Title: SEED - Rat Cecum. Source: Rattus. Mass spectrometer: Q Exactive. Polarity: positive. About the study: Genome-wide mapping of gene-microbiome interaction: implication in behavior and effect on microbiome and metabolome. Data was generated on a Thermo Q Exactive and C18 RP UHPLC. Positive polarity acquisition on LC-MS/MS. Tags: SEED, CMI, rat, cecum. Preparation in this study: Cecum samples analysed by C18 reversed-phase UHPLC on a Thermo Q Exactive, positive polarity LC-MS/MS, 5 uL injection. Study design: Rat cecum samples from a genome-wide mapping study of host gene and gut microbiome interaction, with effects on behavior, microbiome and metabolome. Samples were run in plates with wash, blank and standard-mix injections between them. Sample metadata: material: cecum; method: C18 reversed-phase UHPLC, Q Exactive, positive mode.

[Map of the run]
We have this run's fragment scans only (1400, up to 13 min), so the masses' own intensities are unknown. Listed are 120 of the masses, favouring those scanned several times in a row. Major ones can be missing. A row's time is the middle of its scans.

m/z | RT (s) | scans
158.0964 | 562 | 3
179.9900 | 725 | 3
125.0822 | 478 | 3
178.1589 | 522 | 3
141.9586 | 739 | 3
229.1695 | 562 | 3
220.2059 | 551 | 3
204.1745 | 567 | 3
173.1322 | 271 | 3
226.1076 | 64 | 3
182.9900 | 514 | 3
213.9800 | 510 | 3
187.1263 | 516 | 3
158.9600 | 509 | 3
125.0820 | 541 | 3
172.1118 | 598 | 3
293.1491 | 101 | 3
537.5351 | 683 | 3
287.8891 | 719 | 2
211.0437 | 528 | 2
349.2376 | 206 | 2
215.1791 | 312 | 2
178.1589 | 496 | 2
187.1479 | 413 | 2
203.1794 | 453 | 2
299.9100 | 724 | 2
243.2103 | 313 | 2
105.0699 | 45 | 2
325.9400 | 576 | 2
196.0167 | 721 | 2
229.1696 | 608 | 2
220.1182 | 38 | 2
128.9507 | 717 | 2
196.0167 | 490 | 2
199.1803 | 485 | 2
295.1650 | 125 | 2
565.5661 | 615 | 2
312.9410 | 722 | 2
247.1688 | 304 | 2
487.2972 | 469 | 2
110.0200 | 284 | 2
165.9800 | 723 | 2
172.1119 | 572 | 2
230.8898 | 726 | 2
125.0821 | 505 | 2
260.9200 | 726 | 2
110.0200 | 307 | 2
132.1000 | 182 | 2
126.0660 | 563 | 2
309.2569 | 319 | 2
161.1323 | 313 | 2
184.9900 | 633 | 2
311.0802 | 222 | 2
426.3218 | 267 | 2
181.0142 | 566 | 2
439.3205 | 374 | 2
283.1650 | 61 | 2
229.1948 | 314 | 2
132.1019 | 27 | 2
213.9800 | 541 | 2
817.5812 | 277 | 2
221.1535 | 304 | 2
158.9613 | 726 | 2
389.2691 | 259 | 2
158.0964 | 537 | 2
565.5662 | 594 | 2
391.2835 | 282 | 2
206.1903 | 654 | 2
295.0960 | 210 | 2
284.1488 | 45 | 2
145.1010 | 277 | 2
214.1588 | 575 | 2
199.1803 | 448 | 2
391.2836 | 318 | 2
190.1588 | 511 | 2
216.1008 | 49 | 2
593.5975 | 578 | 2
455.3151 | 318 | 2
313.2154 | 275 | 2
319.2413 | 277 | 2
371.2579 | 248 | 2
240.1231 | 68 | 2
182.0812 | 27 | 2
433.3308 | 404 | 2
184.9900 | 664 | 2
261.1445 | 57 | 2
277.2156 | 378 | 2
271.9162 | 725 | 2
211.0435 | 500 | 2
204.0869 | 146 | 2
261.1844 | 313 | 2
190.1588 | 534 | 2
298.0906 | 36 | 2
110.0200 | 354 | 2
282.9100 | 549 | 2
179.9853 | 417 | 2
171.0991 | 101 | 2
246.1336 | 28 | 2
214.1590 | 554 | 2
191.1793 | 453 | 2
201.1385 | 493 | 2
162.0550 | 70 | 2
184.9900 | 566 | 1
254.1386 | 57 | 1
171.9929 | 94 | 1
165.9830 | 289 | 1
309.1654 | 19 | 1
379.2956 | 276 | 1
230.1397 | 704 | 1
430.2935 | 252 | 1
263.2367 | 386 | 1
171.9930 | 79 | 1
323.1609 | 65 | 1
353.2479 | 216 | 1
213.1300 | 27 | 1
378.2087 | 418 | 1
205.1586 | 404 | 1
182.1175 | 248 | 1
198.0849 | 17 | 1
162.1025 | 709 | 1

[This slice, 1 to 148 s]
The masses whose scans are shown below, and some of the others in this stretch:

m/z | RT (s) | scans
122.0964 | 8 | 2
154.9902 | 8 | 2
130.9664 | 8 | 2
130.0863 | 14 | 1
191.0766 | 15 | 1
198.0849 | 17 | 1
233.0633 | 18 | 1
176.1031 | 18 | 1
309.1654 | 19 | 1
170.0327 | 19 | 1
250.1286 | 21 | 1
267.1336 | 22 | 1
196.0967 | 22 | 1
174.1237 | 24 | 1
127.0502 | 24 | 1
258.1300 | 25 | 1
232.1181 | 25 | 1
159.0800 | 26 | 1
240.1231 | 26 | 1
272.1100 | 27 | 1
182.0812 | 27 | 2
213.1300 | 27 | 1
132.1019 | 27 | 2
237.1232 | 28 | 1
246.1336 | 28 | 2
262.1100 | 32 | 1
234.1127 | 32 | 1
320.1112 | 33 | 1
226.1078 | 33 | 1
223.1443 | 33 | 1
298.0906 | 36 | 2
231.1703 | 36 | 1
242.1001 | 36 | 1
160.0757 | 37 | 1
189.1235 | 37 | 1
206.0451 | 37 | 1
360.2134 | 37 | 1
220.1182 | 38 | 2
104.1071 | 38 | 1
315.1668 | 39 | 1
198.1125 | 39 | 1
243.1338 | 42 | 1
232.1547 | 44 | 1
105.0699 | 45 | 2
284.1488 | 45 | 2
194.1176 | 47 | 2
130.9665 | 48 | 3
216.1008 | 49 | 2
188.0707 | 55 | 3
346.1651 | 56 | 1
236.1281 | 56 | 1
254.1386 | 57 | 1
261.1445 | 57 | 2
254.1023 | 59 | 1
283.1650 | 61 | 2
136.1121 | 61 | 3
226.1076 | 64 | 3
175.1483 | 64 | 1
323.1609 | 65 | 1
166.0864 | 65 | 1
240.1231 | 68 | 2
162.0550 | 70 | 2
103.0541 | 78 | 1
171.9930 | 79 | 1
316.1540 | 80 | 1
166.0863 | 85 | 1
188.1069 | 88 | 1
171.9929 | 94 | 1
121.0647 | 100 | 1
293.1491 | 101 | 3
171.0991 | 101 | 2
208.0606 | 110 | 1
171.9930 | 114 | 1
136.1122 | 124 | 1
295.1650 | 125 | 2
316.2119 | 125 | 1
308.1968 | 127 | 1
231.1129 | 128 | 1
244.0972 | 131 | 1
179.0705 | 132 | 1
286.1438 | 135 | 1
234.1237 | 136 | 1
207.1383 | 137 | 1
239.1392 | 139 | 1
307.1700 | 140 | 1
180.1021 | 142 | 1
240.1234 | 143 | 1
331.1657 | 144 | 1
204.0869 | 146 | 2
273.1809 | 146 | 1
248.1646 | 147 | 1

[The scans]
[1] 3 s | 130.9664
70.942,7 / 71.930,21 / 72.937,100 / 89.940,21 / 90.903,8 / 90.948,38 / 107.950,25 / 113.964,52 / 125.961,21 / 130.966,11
Reads as inorganic or metal-containing ion.

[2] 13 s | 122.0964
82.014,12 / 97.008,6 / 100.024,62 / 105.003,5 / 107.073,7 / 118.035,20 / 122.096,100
C8H12N+; most likely C8H11N as [M+H]+. No structure assigned.

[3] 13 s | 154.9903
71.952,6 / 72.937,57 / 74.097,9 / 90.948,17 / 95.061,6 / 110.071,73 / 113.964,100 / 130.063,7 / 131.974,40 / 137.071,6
Reads as inorganic or metal-containing ion.

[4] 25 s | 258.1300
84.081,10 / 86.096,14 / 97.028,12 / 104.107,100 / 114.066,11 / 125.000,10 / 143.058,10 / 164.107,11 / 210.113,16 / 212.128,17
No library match. No formula scored well. Fragments with one fitting formula: 104.107 C5H14NO+, 86.096 C5H12N+, 84.081 C5H10N+. Commonly read as 104.107 (choline), though other structures fit.

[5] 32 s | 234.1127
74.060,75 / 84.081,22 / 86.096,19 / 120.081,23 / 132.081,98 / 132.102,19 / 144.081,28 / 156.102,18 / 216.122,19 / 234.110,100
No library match. Ranked ion formulas (unconfirmed): C13H16NO3+, score 0.69. The first would be C13H15NO3 as [M+H]+. Fragments with one fitting formula: 144.081 C10H10N+, 132.081 C9H10N+, 120.081 C8H10N+, 84.081 C5H10N+, 74.060 C3H8NO+. Commonly read as 120.081 (phenylalanine immonium), 84.081 (lysine or pipecolate immonium), though other structures fit.

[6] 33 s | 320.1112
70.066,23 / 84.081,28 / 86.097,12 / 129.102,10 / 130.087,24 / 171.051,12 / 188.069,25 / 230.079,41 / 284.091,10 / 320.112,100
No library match. No formula scored well. Neutral losses: 2 H2O to 284.091, C5H8O4 to 188.069. Fragments with one fitting formula: 130.087 C6H12NO2+, 129.102 C6H13N2O+, 86.097 C5H12N+, 84.081 C5H10N+, 70.066 C4H8N+. Commonly read as 86.097 (leucine or isoleucine immonium), 84.081 (lysine or pipecolate immonium), 70.066 (proline immonium), though other structures fit.

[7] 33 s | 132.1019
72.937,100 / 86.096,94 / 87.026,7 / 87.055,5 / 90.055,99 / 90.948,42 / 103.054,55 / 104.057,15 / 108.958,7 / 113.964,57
C6H14NO2+; most likely C6H13NO2 as [M+H]+. No structure assigned. Much of the strong signal is not assigned to this ion.

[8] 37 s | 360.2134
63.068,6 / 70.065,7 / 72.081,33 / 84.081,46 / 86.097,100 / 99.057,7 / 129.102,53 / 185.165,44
[M+H]+ of C16H29N3O6; a weak lead is Ile-Val-Glu, CCC(C)C(N)C(=O)NC(C(=O)NC(CCC(=O)O)C(=O)O)C(C)C or something close to it.

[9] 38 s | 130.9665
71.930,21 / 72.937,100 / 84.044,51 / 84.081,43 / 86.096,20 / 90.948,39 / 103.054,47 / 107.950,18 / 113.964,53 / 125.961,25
Reads as iron adduct ion (FeC2H5NO2+).

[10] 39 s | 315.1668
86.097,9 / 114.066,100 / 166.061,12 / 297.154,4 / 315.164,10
C13H23N4O5+; most likely C13H22N4O5 as [M+H]+. No structure assigned.

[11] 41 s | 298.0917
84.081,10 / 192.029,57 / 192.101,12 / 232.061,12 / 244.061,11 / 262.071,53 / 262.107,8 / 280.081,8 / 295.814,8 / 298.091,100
C13H16NO7+; most likely C13H15NO7 as [M+H]+. No structure assigned.

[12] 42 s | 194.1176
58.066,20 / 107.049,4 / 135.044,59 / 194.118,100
Tentatively (4-carboxyphenyl)methyl-trimethylazanium, C[N+](C)(C)Cc1ccc(C(=O)O)cc1 (C11H16NO2, [M]+).
Structure candidates for C11H16NO2 [M]+, most likely first:
- (4-carboxyphenyl)methyl-trimethylazanium, C[N+](C)(C)Cc1ccc(C(=O)O)cc1, p=0.58
- (3-carboxyphenyl)methyl-trimethylazanium, C[N+](C)(C)Cc1cccc(C(=O)O)c1, p=0.06
- none of these, p=0.36

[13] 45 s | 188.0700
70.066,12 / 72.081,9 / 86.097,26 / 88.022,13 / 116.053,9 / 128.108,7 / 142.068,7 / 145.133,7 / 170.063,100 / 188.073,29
Ion formula C11H10NO2+; adduct and structure open.

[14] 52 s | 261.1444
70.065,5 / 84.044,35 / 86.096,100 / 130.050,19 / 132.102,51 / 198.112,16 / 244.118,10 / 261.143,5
gamma-Glutamylleucine, C11H20N2O5, [M+H]+, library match (level 2). SMILES CC(C)CC(NC(=O)CCC(N)C(=O)O)C(=O)O A positional isomer or stereoisomer could give the same spectrum. Belongs to Organic acids and derivatives / Carboxylic acids and derivatives.

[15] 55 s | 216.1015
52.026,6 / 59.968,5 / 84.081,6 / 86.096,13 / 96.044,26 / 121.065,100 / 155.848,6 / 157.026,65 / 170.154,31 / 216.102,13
C13H14NO2+; most likely C13H13NO2 as [M+H]+. No structure assigned.

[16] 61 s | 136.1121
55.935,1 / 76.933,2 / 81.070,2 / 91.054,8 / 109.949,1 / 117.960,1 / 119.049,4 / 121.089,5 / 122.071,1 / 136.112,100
Ion formula C9H14N+; adduct and structure open.

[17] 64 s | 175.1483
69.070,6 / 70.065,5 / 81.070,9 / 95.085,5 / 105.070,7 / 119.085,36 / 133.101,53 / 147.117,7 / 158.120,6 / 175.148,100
Precursor ion composition C13H19+; no structure assigned.

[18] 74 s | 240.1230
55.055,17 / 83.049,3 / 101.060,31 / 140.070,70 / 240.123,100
Ion formula C12H18NO4+; adduct and structure open.

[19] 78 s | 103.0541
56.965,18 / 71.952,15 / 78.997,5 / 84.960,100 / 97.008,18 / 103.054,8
Best ion formula, uncertain: C8H7+. The call may need more than this one scan. Much of the strong signal is not assigned to this ion.

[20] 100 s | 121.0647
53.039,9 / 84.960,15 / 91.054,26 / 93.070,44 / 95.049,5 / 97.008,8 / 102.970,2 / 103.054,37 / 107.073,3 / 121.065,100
Ion formula C8H9O+; adduct and structure open.

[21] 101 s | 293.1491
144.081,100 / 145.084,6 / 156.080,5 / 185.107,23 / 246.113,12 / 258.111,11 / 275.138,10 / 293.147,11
C15H21N2O4+; most likely C15H20N2O4 as [M+H]+. No structure assigned.
Structure candidates for C15H20N2O4 [M+H]+, most likely first:
- 2-[2-(1H-indol-3-yl)ethylamino]oxane-3,4,5-triol, OC1COC(NCCc2c[nH]c3ccccc23)C(O)C1O, p=0.08
- OCC(O)C(O)C(O)C1NCCc2c1[nH]c1ccccc21 (in silico), p=0.08
- none of these, p=0.84

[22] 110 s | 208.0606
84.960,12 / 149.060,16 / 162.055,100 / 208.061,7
C10H10NO4+; most likely C10H9NO4 as [M+H]+. No structure assigned.

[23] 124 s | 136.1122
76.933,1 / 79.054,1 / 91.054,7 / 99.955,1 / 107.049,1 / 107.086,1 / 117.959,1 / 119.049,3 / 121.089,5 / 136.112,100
Ion formula C9H14N+; adduct and structure open.

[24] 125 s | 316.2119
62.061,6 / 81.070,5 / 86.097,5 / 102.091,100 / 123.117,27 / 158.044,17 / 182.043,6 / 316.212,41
C16H30NO5+; most likely C16H29NO5 as [M+H]+. No structure assigned. Likely class: Fatty Acyls.
Structure candidates for C16H29NO5 [M+H]+, most likely first:
- COC(=O)CCC(=O)OCCN1C(C)(C)CC(O)CC1(C)C, p=0.10
- CC1(C)CC(OC(=O)CCCC(=O)O)CC(C)(C)N1CCO (in silico), p=0.04
- COC(=O)CCC(=O)OC1CC(C)(C)N(CCO)C(C)(C)C1 (in silico), p=0.04
- none of these, p=0.82

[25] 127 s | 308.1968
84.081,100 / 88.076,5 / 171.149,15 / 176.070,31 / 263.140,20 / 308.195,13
Ion formula C16H26N3O3+; adduct and structure open.

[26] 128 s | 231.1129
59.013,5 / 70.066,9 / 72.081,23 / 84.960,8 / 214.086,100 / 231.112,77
Ion formula C13H15N2O2+; adduct and structure open.

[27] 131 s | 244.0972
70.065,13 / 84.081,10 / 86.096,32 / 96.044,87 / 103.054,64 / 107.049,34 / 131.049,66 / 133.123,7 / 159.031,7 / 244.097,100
Ion formula C14H14NO3+; adduct and structure open.

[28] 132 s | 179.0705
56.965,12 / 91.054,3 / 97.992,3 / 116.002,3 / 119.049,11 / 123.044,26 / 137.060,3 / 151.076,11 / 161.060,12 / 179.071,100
C10H11O3+; most likely C10H10O3 as [M+H]+. No structure assigned.
Structure candidates for C10H10O3 [M+H]+, most likely first:
- 5,6-dihydroxy-2-methyl-2,3-dihydroinden-1-one, CC1Cc2cc(O)c(O)cc2C1=O, p=0.17
- 3-(3,4-dihydroxyphenyl)-2-methylprop-2-enal, CC(C=O)=Cc1ccc(O)c(O)c1, p=0.04
- 6,7-dihydroxy-3,4-dihydro-2H-naphthalen-1-one, O=C1CCCc2cc(O)c(O)cc21, p=0.03
- none of these, p=0.76

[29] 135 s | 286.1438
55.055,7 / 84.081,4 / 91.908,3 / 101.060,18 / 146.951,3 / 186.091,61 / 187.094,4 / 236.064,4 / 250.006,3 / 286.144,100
Ion formula C17H20NO3+; adduct and structure open.

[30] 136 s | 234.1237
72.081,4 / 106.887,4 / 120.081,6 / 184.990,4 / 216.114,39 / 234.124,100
C12H16N3O2+; most likely C12H15N3O2 as [M+H]+. No structure assigned.

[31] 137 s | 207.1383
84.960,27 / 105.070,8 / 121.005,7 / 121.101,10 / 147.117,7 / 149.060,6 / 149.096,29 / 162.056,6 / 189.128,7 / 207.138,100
Ion formula C13H19O2+; adduct and structure open.
Structure candidates for C13H18O2 [M+H]+, most likely first:
- 4-Oxo-b-ionone, CC(=O)C=CC1=C(C)C(=O)CCC1(C)C, p=0.22
- Nectriatone B, CC(=O)C=CC1(C)C(C)C=CC(=O)C1C, p=0.04
- none of these, p=0.74

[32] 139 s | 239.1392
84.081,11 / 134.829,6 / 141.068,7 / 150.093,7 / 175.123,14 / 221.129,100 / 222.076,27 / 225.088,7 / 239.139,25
C12H19N2O3+; most likely C12H18N2O3 as [M+H]+. No structure assigned.

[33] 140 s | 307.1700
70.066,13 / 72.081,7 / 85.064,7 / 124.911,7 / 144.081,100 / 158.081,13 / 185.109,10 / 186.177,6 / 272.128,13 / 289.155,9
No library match. No formula scored well. Fragments with one fitting formula: 158.081 C7H12NO3+, 144.081 C10H10N+, 72.081 C4H10N+, 70.066 C4H8N+.

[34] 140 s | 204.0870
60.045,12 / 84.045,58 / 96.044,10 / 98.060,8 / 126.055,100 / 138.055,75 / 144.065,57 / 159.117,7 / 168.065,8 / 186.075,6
[M+H-H2O]+ of N-acetylglucosamine (C8H15NO6); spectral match. CC(=O)NC1C(O)OC(CO)C(O)C1O Ambiguous: N-Acetyl-D-Mannosamine (CC(=O)NC(C=O)C(O)C(O)C(O)CO) fits too. Class: Organic oxygen compounds > Organooxygen compounds.

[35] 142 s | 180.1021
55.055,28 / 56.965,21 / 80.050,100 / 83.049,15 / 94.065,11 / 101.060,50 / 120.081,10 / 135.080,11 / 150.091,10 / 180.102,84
Ion formula C10H14NO2+; adduct and structure open.
Structure candidates for C10H14NO2 [M]+, most likely first:
- carboxybutylpyridinium, O=C(O)CCCC[n+]1ccccc1, p=0.29
- none of these, p=0.71

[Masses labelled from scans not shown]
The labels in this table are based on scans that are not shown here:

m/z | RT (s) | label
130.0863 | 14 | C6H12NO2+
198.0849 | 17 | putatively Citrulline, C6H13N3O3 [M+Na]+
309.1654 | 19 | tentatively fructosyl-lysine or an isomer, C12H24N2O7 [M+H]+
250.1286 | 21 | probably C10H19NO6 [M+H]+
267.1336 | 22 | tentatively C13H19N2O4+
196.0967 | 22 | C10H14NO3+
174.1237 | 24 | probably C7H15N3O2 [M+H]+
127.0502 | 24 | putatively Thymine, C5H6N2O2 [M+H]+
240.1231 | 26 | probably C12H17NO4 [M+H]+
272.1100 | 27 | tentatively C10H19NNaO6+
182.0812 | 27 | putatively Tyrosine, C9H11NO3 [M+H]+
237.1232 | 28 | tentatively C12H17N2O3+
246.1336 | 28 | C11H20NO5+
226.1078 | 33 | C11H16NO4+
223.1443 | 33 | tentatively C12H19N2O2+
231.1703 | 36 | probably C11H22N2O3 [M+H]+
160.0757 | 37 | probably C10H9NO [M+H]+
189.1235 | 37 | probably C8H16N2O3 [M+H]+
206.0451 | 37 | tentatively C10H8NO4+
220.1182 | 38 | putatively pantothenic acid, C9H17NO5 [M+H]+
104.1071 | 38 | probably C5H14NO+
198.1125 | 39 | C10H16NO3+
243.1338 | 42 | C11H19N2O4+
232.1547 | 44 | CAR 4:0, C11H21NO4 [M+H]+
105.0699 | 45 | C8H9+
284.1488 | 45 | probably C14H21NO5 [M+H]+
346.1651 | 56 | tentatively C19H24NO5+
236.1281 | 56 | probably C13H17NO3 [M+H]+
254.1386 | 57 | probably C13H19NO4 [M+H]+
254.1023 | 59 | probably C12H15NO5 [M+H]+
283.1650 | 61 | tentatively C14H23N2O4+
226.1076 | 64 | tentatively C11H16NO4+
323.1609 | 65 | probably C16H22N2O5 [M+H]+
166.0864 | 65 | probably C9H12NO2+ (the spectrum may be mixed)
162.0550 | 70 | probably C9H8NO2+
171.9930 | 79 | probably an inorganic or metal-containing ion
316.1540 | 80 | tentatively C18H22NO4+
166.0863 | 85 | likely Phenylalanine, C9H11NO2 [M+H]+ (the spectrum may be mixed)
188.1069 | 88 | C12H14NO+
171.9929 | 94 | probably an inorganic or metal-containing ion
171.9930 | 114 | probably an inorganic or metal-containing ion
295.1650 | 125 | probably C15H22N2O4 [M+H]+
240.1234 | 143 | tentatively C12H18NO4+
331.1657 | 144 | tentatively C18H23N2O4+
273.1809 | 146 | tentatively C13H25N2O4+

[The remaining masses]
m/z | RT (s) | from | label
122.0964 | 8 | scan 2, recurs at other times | probably C8H11N [M+H]+ (perhaps background, or a peak's tail)
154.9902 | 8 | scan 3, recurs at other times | probably an inorganic or metal-containing ion (perhaps background, or a peak's tail)
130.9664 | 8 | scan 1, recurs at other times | probably an inorganic or metal-containing ion (perhaps background, or a peak's tail)
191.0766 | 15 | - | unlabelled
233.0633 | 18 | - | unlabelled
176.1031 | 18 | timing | probably [M+H]+ of the molecule that gives 198.0849 (putatively Citrulline)
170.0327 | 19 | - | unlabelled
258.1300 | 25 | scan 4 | unlabelled
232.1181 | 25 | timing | probably [M+H-H2O]+ of the molecule that gives 250.1286 (C10H19NO6)
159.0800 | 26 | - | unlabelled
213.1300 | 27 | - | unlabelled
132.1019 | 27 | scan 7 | probably C6H13NO2 [M+H]+ (the spectrum may be mixed)
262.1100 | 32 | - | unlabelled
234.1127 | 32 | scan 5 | unlabelled
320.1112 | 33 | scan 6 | unlabelled
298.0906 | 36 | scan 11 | probably C13H15NO7 [M+H]+
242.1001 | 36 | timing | probably [M+Na]+ of the molecule that gives 220.1182 (putatively pantothenic acid)
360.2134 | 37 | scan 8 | tentatively Ile-Val-Glu or an isomer, C16H29N3O6 [M+H]+
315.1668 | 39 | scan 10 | probably C13H22N4O5 [M+H]+
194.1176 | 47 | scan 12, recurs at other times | tentatively (4-carboxyphenyl)methyl-trimethylazanium, C11H16NO2 [M]+, usually a lab contaminant (perhaps background, or a peak's tail)
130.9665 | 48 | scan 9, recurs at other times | probably an iron adduct ion (perhaps background, or a peak's tail)
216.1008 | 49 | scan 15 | probably C13H13NO2 [M+H]+
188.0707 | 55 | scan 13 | probably C11H10NO2+
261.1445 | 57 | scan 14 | putatively gamma-Glutamylleucine or an isomer, C11H20N2O5 [M+H]+
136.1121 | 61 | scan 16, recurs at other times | C9H14N+ (perhaps background, or a peak's tail)
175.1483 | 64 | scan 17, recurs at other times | C13H19+ (perhaps background, or a peak's tail)
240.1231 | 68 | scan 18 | C12H18NO4+
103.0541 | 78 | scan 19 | tentatively C8H7+ (the spectrum may be mixed)
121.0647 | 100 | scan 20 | C8H9O+
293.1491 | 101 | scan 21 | probably C15H20N2O4 [M+H]+
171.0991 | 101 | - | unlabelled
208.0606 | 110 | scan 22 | probably C10H9NO4 [M+H]+
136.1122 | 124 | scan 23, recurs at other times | C9H14N+ (perhaps background, or a peak's tail)
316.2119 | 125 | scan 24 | probably C16H29NO5 [M+H]+
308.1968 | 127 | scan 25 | C16H26N3O3+
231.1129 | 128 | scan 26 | C13H15N2O2+
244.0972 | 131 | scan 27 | C14H14NO3+
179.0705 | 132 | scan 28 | probably C10H10O3 [M+H]+
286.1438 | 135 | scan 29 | C17H20NO3+
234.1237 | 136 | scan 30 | probably C12H15N3O2 [M+H]+
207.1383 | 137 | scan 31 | C13H19O2+
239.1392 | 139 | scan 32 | probably C12H18N2O3 [M+H]+
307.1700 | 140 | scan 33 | unlabelled
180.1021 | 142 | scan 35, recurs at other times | C10H14NO2+ (perhaps background, or a peak's tail)
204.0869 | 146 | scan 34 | putatively N-acetylglucosamine or an isomer, C8H15NO6 [M+H-H2O]+
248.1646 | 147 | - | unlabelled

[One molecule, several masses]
- At 17 s, 2 masses probably come from one molecule, putatively Citrulline (C6H13N3O3): 198.0849 [M+Na]+ and 176.1031 [M+H]+.
- At 21 s, 2 masses probably come from one molecule, C10H19NO6: 250.1286 [M+H]+ and 232.1181 [M+H-H2O]+.
- At 38 s, 2 masses probably come from one molecule, putatively pantothenic acid (C9H17NO5): 220.1182 [M+H]+ and 242.1001 [M+Na]+.